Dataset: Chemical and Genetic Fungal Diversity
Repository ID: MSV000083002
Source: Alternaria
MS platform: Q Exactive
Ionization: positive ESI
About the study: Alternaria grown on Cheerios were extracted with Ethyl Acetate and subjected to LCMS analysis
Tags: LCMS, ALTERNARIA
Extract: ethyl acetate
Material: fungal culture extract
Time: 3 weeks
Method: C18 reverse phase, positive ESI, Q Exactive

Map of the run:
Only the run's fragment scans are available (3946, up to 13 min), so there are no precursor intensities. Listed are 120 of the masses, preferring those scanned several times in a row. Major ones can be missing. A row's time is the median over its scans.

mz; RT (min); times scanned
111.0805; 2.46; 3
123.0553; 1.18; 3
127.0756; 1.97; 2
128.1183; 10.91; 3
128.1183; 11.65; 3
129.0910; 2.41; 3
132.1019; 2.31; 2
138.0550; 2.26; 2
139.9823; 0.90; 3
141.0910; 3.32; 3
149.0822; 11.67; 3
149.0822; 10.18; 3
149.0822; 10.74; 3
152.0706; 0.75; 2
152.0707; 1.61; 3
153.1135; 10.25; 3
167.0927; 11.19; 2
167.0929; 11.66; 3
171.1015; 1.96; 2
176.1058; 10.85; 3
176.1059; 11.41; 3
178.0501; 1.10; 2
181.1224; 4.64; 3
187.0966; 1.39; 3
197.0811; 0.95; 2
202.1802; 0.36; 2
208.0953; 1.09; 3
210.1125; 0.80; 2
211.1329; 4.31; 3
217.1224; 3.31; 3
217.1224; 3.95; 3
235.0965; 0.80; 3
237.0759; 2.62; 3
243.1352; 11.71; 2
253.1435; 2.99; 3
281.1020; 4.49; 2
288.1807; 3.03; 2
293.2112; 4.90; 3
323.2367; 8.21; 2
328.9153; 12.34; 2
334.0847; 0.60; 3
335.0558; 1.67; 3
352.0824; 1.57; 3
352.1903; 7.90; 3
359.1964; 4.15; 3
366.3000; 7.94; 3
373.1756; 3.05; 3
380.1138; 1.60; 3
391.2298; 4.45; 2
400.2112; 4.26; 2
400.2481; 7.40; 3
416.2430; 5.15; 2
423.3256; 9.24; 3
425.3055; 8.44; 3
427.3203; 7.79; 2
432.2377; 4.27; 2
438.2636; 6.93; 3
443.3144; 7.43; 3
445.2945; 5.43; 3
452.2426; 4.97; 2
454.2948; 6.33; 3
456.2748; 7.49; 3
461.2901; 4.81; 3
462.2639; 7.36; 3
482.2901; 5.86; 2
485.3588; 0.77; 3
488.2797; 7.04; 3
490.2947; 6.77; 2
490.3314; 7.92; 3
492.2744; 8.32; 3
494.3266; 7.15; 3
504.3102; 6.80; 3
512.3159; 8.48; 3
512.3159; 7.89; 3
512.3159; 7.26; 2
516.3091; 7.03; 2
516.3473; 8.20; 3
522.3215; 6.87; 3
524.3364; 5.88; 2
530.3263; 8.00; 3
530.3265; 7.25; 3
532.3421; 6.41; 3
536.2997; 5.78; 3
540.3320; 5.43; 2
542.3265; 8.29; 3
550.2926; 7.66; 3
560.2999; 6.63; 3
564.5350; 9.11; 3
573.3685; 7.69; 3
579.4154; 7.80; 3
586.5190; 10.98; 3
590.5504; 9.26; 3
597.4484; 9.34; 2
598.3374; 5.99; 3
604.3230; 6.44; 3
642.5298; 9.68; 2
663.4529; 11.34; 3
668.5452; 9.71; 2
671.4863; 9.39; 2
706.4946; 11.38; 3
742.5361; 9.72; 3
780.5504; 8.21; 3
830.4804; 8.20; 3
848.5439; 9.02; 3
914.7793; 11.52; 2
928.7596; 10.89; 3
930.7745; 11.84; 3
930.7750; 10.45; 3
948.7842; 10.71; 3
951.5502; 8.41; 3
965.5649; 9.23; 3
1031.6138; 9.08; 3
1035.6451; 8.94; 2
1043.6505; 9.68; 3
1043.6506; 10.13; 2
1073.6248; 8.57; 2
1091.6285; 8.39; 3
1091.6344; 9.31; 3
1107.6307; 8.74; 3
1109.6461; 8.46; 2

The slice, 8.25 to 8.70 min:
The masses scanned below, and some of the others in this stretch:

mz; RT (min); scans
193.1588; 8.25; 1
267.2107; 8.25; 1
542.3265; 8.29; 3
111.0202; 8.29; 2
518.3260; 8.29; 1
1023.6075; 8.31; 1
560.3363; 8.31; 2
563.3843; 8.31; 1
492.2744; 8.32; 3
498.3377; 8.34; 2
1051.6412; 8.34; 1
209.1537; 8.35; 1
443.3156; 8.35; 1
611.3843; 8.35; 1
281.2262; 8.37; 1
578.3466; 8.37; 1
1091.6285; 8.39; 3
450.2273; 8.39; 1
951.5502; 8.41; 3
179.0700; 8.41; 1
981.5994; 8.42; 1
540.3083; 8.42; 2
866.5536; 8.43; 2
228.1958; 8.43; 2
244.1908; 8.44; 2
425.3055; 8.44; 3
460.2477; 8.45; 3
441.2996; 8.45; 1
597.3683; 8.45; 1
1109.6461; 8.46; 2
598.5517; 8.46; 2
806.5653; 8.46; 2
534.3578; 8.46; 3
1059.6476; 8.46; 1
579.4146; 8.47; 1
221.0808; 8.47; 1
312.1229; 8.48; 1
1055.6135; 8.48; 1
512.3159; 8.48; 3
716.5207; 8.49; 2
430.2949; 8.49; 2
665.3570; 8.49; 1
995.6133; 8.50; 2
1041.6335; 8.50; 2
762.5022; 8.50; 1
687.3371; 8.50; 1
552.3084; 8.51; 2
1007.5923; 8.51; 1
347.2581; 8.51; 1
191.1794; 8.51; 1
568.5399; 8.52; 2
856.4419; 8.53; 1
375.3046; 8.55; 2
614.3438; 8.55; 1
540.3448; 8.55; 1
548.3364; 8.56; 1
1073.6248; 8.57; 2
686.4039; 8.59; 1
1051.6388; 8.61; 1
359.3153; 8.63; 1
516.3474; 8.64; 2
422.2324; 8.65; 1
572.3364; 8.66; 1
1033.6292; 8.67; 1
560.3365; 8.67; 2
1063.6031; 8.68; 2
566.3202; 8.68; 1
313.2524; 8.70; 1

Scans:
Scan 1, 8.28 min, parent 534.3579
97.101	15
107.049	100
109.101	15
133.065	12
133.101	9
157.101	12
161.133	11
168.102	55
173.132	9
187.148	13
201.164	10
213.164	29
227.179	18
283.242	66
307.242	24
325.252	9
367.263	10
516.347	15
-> Level 4: C34H48NO4+.
Peaks:
97.101 C7H13+
107.049 C7H7O+
109.101 C8H13+
133.065 C9H9O+
157.101 C12H13+
161.133 C12H17+
168.102 C9H14NO2+
173.132 C13H17+
187.148 C14H19+
201.164 C15H21+
213.164 C16H21+
227.179 C17H23+
283.242 C21H31+
307.242 C23H31+
325.252 C23H33O+
367.263 C25H35O2+
516.347 C34H46NO3+ loss of H2O

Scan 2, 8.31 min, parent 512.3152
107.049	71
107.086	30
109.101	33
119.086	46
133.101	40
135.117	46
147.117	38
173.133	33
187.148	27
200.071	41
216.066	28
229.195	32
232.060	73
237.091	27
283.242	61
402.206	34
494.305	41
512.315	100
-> Ion formula probably C34H42NO3+. Estimated probability 0.57.
Peaks:
107.049 C7H7O+
107.086 C8H11+
109.101 C8H13+
119.086 C9H11+
173.133 C13H17+
187.148 C14H19+
200.071 C12H10NO2+
216.066 C12H10NO3+
229.195 C17H25+
237.091 C16H13O2+
283.242 C21H31+
402.206 C26H28NO3+
494.305 C34H40NO2+ loss of H2O
512.315 precursor

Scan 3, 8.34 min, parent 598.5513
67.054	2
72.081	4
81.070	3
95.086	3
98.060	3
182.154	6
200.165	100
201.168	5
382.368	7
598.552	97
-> Ion formula probably C35H72N3O4+. Estimated probability 0.50.
Peaks:
182.154 C11H20NO+
200.165 C11H22NO2+
382.368 C24H48NO2+
598.552 precursor

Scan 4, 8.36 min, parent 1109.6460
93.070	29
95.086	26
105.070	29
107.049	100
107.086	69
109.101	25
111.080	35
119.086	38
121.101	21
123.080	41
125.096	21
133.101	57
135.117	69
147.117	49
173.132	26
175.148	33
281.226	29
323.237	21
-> Ion formula probably C57H89N8O14+. This ion alone may not settle the call. Estimated probability 0.55.
Peaks:
93.070 C7H9+
95.086 C7H11+
105.070 C8H9+
107.049 C7H7O+
107.086 C8H11+
109.101 C8H13+
111.080 C7H11O+
119.086 C9H11+
123.080 C8H11O+
125.096 C8H13O+
173.132 C13H17+
175.148 C13H19+
281.226 C21H29+
323.237 C23H31O+

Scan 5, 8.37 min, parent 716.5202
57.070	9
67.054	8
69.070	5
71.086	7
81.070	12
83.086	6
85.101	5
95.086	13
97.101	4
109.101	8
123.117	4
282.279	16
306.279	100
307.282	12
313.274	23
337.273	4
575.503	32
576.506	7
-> Level 3: PE 34:2 | C39H74NO8P | [M+H]+.
Peaks:
57.070 C4H9+
67.054 C5H7+
69.070 C5H9+
71.086 C5H11+
81.070 C6H9+
83.086 C6H11+
85.101 C6H13+
95.086 C7H11+
109.101 C8H13+
282.279 C18H36NO+
306.279 C20H36NO+
313.274 C19H37O3+
337.273 C21H37O3+
575.503 C37H67O4+

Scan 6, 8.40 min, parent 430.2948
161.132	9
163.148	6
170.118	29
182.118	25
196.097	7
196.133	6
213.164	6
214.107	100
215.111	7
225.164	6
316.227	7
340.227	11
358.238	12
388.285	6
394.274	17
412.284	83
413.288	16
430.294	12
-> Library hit: CCC(C)c1c(O)c(C(=O)C2C3C(C)CC(C)CC3C=CC2C2(C)OC2C)c(O)n1C; C26H39NO4; [M+H]+.
Peaks:
161.132 C12H17+
163.148 C12H19+
170.118 C9H16NO2+
182.118 C10H16NO2+
196.097 C10H14NO3+
196.133 C11H18NO2+
213.164 C16H21+
214.107 C10H16NO4+
225.164 C17H21+
316.227 C20H30NO2+
340.227 C22H30NO2+ loss of C4H10O2
358.238 C22H32NO3+ loss of C4H8O
388.285 C24H38NO3+ loss of C2H2O
394.274 C26H36NO2+ loss of 2 H2O
412.284 C26H38NO3+ loss of H2O
430.294 precursor

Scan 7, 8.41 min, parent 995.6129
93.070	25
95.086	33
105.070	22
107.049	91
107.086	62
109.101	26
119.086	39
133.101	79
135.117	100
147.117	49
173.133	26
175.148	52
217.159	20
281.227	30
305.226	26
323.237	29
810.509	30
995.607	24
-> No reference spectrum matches. No confident formula. Fragments with one fitting formula: 173.133 C13H17+, 119.086 C9H11+, 109.101 C8H13+, 107.086 C8H11+, 107.049 C7H7O+, 105.070 C8H9+, 95.086 C7H11+, 93.070 C7H9+.

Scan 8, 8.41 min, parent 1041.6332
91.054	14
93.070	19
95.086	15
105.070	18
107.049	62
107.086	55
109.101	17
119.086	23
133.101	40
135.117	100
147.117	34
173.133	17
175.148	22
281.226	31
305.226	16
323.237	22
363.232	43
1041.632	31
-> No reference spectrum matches. No confident formula. Fragments with one fitting formula: 173.133 C13H17+, 119.086 C9H11+, 109.101 C8H13+, 107.086 C8H11+, 107.049 C7H7O+, 105.070 C8H9+, 95.086 C7H11+, 93.070 C7H9+, 91.054 C7H7+.

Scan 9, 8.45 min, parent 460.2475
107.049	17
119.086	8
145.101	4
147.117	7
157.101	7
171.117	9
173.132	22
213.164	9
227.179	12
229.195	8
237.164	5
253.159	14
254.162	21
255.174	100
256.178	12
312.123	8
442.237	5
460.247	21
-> Composition C29H34NO4+; not identified further. Estimated probability 0.98.
Peaks:
107.049 C7H7O+
119.086 C9H11+
145.101 C11H13+
157.101 C12H13+
171.117 C13H15+
173.132 C13H17+
213.164 C16H21+
227.179 C17H23+
229.195 C17H25+
237.164 C18H21+
253.159 C18H21O+
255.174 C18H23O+
312.123 C18H18NO4+
442.237 C29H32NO3+ loss of H2O
460.247 precursor

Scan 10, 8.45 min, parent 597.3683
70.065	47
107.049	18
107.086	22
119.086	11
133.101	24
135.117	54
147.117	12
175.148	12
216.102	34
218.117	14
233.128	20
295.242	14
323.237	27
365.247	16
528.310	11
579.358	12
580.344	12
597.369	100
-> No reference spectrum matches. Ranked ion formulas (unconfirmed): C38H49N2O4+, score 0.86. Top candidate: [M+H]+ of C38H48N2O4. If C38H49N2O4+: peaks explained: 580.344 C38H46NO4+, 579.358 C38H47N2O3+, 528.310 C34H42NO4+, 365.247 C25H33O2+, 323.237 C23H31O+, 295.242 C22H31+, 233.128 C13H17N2O2+, 218.117 C13H16NO2+, 216.102 C13H14NO2+, 175.148 C13H19+, 119.086 C9H11+, 107.086 C8H11+, 107.049 C7H7O+, 70.065 C4H8N+. Precursor loses H2O to 579.358.

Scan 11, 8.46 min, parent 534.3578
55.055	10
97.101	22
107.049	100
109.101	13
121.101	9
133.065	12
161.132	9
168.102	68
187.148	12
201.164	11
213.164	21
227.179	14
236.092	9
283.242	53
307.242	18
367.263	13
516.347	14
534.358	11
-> Level 4: C34H48NO4+.
Peaks:
55.055 C4H7+
97.101 C7H13+
107.049 C7H7O+
109.101 C8H13+
133.065 C9H9O+
161.132 C12H17+
168.102 C9H14NO2+
187.148 C14H19+
201.164 C15H21+
213.164 C16H21+
227.179 C17H23+
236.092 C12H14NO4+
283.242 C21H31+
307.242 C23H31+
367.263 C25H35O2+
516.347 C34H46NO3+ loss of H2O
534.358 precursor

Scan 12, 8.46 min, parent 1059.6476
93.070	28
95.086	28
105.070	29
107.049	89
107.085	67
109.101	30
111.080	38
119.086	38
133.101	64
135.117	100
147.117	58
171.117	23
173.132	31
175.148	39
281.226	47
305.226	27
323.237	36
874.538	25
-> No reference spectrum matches. No confident formula. Fragments with one fitting formula: 173.132 C13H17+, 171.117 C13H15+, 119.086 C9H11+, 111.080 C7H11O+, 109.101 C8H13+, 107.085 C8H11+, 107.049 C7H7O+, 105.070 C8H9+, 95.086 C7H11+, 93.070 C7H9+.

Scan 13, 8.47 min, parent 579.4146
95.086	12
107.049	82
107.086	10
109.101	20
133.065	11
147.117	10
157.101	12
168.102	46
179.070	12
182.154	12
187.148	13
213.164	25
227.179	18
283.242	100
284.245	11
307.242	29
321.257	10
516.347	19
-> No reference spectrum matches. Ranked ion formulas (unconfirmed): C36H55N2O4+, score 0.14. Fragments with one fitting formula: 157.101 C12H13+, 109.101 C8H13+, 107.086 C8H11+, 107.049 C7H7O+, 95.086 C7H11+.

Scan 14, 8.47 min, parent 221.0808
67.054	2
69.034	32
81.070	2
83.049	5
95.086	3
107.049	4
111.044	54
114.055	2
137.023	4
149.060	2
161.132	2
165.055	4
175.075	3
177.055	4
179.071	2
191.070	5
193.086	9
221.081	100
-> Composition C12H13O4+; not identified further. Estimated probability 0.99.
Peaks:
69.034 C4H5O+
81.070 C6H9+
83.049 C5H7O+
107.049 C7H7O+
111.044 C6H7O2+
137.023 C7H5O3+ loss of C5H8O
165.055 C9H9O3+ loss of C3H4O
175.075 C11H11O2+ loss of CH2O2
177.055 C10H9O3+ loss of C2H4O
191.070 C11H11O3+ loss of CH2O
193.086 C11H13O3+ loss of CO
221.081 precursor

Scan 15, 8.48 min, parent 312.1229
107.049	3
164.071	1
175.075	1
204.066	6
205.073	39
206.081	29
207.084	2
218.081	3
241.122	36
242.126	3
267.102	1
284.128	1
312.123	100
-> Composition C18H18NO4+; not identified further. Estimated probability 0.99.
Peaks:
107.049 C7H7O+
204.066 C11H10NO3+
205.073 C11H11NO3+•
206.081 C11H12NO3+
218.081 C12H12NO3+ loss of C6H6O
241.122 C16H17O2+ loss of C2HNO2
312.123 precursor

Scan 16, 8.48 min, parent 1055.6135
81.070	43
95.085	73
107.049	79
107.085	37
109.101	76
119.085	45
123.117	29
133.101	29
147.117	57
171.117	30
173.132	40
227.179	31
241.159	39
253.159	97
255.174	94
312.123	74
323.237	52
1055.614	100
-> Likely formula C34H41NO4 ([2M+H]+, ion C68H83N2O8+). This ion alone may not settle the call. Estimated probability 0.79.
Peaks:
81.070 C6H9+
95.085 C7H11+
107.049 C7H7O+
107.085 C8H11+
109.101 C8H13+
119.085 C9H11+
123.117 C9H15+
171.117 C13H15+
173.132 C13H17+
227.179 C17H23+
241.159 C17H21O+
253.159 C18H21O+
255.174 C18H23O+
312.123 C18H18NO4+
323.237 C23H31O+
1055.614 precursor

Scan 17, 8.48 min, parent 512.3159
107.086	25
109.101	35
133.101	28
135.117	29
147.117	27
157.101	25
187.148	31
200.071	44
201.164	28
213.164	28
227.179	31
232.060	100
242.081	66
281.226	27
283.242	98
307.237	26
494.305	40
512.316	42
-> Ion formula probably C34H42NO3+. Estimated probability 0.57.
Peaks:
107.086 C8H11+
109.101 C8H13+
157.101 C12H13+
187.148 C14H19+
200.071 C12H10NO2+
201.164 C15H21+
213.164 C16H21+
227.179 C17H23+
242.081 C14H12NO3+
281.226 C21H29+
283.242 C21H31+
494.305 C34H40NO2+ loss of H2O
512.316 precursor

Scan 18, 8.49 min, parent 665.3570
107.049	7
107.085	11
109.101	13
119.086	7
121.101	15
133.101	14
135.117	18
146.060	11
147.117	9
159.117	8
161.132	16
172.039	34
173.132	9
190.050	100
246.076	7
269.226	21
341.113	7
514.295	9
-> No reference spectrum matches. No confident formula. Fragments with one fitting formula: 173.132 C13H17+, 161.132 C12H17+, 159.117 C12H15+, 119.086 C9H11+, 109.101 C8H13+, 107.085 C8H11+, 107.049 C7H7O+.

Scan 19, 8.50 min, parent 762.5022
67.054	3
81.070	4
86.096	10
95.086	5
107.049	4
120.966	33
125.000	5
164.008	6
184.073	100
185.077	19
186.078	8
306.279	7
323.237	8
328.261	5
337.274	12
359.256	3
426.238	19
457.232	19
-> Ion formula probably C41H74NNaO8P+. A better scan would help confirm this. Estimated probability 0.79.
Peaks:
81.070 C6H9+
86.096 C5H12N+
95.086 C7H11+
164.008 C2H8NNaO4P+
306.279 C20H36NO+
323.237 C23H31O+
328.261 C20H35NNaO+
337.274 C21H37O3+
426.238 C20H38NNaO5P+
457.232 C21H39NaO7P+

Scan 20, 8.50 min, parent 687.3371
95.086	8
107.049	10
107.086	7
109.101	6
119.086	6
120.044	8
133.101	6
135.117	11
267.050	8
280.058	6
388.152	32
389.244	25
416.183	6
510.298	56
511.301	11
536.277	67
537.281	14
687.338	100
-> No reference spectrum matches. No confident formula. Fragments with one fitting formula: 119.086 C9H11+, 109.101 C8H13+, 107.086 C8H11+, 107.049 C7H7O+, 95.086 C7H11+.

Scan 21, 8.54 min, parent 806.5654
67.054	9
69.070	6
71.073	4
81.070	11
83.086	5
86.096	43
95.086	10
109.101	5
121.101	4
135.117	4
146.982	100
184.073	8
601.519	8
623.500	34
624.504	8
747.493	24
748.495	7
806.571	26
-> Likely formula C44H82NO8P ([M+Na]+, ion C44H82NNaO8P+). Estimated probability 0.84. Likely class: Glycerophospholipids.
Peaks:
67.054 C5H7+
69.070 C5H9+
81.070 C6H9+
83.086 C6H11+
86.096 C5H12N+
95.086 C7H11+
109.101 C8H13+
146.982 C2H5NaO4P+
601.519 C39H69O4+
747.493 C41H73NaO8P+ loss of C3H9N
806.571 precursor

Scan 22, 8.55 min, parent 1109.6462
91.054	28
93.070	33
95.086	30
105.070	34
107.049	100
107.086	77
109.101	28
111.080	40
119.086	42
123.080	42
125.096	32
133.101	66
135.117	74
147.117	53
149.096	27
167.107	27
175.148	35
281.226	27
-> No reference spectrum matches. No confident formula. Fragments with one fitting formula: 149.096 C10H13O+, 125.096 C8H13O+, 123.080 C8H11O+, 119.086 C9H11+, 111.080 C7H11O+, 109.101 C8H13+, 107.086 C8H11+, 107.049 C7H7O+, 105.070 C8H9+, 95.086 C7H11+, 93.070 C7H9+, 91.054 C7H7+. Possible markers: 91.054 (benzyl or tropylium).

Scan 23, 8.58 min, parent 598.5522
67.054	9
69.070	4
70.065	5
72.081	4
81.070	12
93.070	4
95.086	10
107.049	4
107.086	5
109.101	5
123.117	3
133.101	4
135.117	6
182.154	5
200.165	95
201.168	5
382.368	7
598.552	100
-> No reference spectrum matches. Ranked ion formulas (unconfirmed): C35H72N3O4+, score 0.10. Fragments with one fitting formula: 109.101 C8H13+, 95.086 C7H11+, 81.070 C6H9+, 70.065 C4H8N+, 67.054 C5H7+.

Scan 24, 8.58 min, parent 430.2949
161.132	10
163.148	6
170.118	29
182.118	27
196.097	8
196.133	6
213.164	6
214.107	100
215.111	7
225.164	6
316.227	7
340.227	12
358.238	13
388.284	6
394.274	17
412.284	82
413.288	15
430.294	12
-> C26H39NO4, [M+H]+, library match (level 2). SMILES CCC(C)c1c(O)c(C(=O)C2C3C(C)CC(C)CC3C=CC2C2(C)OC2C)c(O)n1C.
Peaks:
161.132 C12H17+
163.148 C12H19+
170.118 C9H16NO2+
182.118 C10H16NO2+
196.097 C10H14NO3+
196.133 C11H18NO2+
213.164 C16H21+
214.107 C10H16NO4+
225.164 C17H21+
316.227 C20H30NO2+
340.227 C22H30NO2+ loss of C4H10O2
358.238 C22H32NO3+ loss of C4H8O
388.284 C24H38NO3+ loss of C2H2O
394.274 C26H36NO2+ loss of 2 H2O
412.284 C26H38NO3+ loss of H2O
430.294 precursor

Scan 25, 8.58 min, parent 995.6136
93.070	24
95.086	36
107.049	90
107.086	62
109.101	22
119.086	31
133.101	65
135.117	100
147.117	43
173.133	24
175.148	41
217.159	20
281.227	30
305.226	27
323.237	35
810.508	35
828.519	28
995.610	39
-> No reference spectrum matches. No confident formula. Fragments with one fitting formula: 173.133 C13H17+, 119.086 C9H11+, 109.101 C8H13+, 107.086 C8H11+, 107.049 C7H7O+, 95.086 C7H11+, 93.070 C7H9+.

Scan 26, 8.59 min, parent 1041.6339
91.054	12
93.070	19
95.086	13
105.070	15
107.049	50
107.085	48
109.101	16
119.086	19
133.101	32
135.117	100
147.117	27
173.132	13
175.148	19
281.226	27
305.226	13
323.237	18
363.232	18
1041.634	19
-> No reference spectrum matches. No confident formula. Fragments with one fitting formula: 173.132 C13H17+, 119.086 C9H11+, 109.101 C8H13+, 107.085 C8H11+, 107.049 C7H7O+, 105.070 C8H9+, 95.086 C7H11+, 93.070 C7H9+, 91.054 C7H7+.

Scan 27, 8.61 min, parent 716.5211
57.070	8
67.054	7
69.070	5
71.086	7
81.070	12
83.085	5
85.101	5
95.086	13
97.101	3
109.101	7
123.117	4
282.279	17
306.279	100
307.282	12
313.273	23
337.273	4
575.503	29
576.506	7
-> Lipid PE 34:2 (C39H74NO8P, [M+H]+); chains and positions are not fixed. Estimated probability 0.96.
Peaks:
57.070 C4H9+
67.054 C5H7+
69.070 C5H9+
71.086 C5H11+
81.070 C6H9+
83.085 C6H11+
85.101 C6H13+
95.086 C7H11+
109.101 C8H13+
123.117 C9H15+
282.279 C18H36NO+
306.279 C20H36NO+
313.273 C19H37O3+
337.273 C21H37O3+
575.503 C37H67O4+

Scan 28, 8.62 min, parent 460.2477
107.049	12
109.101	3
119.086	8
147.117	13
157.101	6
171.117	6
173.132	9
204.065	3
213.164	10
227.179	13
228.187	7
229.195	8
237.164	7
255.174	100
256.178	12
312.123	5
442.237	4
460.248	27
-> Composition C29H34NO4+; not identified further. Estimated probability 0.98.
Peaks:
107.049 C7H7O+
119.086 C9H11+
157.101 C12H13+
171.117 C13H15+
173.132 C13H17+
213.164 C16H21+
227.179 C17H23+
229.195 C17H25+
237.164 C18H21+
255.174 C18H23O+
312.123 C18H18NO4+
442.237 C29H32NO3+ loss of H2O
460.248 precursor

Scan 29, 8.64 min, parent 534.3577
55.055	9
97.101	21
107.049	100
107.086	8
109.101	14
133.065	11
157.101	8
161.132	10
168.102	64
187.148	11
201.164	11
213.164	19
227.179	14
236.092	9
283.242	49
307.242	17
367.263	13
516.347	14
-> Precursor ion composition C34H48NO4+; no structure assigned.
Peaks:
55.055 C4H7+
97.101 C7H13+
107.049 C7H7O+
107.086 C8H11+
109.101 C8H13+
133.065 C9H9O+
157.101 C12H13+
161.132 C12H17+
168.102 C9H14NO2+
187.148 C14H19+
201.164 C15H21+
213.164 C16H21+
227.179 C17H23+
236.092 C12H14NO4+
283.242 C21H31+
307.242 C23H31+
367.263 C25H35O2+
516.347 C34H46NO3+ loss of H2O

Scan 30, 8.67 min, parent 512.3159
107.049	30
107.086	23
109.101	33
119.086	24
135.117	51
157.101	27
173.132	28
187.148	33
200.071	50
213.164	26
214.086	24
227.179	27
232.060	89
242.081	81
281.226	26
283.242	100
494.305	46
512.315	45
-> Ion formula probably C34H42NO3+. Estimated probability 0.57.
Peaks:
107.049 C7H7O+
107.086 C8H11+
109.101 C8H13+
119.086 C9H11+
157.101 C12H13+
173.132 C13H17+
187.148 C14H19+
200.071 C12H10NO2+
213.164 C16H21+
214.086 C13H12NO2+
227.179 C17H23+
242.081 C14H12NO3+
281.226 C21H29+
283.242 C21H31+
494.305 C34H40NO2+ loss of H2O
512.315 precursor

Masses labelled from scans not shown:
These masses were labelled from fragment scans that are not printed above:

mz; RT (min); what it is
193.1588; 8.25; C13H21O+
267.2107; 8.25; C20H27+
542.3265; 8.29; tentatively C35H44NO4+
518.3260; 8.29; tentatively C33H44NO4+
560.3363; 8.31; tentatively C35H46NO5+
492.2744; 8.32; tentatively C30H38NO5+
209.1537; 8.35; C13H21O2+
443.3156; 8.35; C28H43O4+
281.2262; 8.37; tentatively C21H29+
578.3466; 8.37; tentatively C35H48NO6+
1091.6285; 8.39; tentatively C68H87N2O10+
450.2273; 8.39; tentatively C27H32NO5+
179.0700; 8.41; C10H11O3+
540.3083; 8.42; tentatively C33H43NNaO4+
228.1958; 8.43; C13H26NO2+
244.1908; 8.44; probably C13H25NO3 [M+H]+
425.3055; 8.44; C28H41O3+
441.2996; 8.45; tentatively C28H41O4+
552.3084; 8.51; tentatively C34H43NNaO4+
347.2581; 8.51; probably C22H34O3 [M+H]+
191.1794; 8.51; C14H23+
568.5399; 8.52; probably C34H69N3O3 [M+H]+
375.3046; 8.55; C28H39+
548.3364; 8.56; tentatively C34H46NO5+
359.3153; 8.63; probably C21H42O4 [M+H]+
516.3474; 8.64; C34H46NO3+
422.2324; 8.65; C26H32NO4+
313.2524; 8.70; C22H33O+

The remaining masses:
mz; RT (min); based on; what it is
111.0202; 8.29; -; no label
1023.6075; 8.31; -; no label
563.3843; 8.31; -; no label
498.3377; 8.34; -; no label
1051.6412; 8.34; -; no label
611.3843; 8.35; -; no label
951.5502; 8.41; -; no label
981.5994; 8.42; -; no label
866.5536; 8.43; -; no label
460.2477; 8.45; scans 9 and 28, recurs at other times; C29H34NO4+ (perhaps background, or a peak's tail)
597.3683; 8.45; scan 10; no label
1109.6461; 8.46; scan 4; tentatively C57H89N8O14+
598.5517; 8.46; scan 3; tentatively C35H72N3O4+
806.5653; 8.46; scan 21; probably C44H82NO8P [M+Na]+
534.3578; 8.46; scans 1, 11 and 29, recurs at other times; C34H48NO4+ (perhaps background, or a peak's tail)
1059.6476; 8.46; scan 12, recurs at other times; no label (perhaps background, or a peak's tail)
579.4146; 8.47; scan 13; no label
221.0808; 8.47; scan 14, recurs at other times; C12H13O4+ (perhaps background, or a peak's tail)
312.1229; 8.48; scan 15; C18H18NO4+
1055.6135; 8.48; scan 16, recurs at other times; probably C34H41NO4 [2M+H]+ (perhaps background, or a peak's tail)
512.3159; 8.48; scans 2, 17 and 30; tentatively C34H42NO3+
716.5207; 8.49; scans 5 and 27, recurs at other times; PE 34:2, C39H74NO8P [M+H]+ (perhaps background, or a peak's tail)
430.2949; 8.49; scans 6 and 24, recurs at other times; putatively CCC(C)c1c(O)c(C(=O)C2C3C(C)CC(C)CC3C=CC2C2(C)OC2C)c(O)n1C, C26H39NO4 [M+H]+ (perhaps background, or a peak's tail)
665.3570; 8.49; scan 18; no label
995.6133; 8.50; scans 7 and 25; no label
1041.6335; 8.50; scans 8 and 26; no label
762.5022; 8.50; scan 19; tentatively C41H74NNaO8P+
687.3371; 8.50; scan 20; no label
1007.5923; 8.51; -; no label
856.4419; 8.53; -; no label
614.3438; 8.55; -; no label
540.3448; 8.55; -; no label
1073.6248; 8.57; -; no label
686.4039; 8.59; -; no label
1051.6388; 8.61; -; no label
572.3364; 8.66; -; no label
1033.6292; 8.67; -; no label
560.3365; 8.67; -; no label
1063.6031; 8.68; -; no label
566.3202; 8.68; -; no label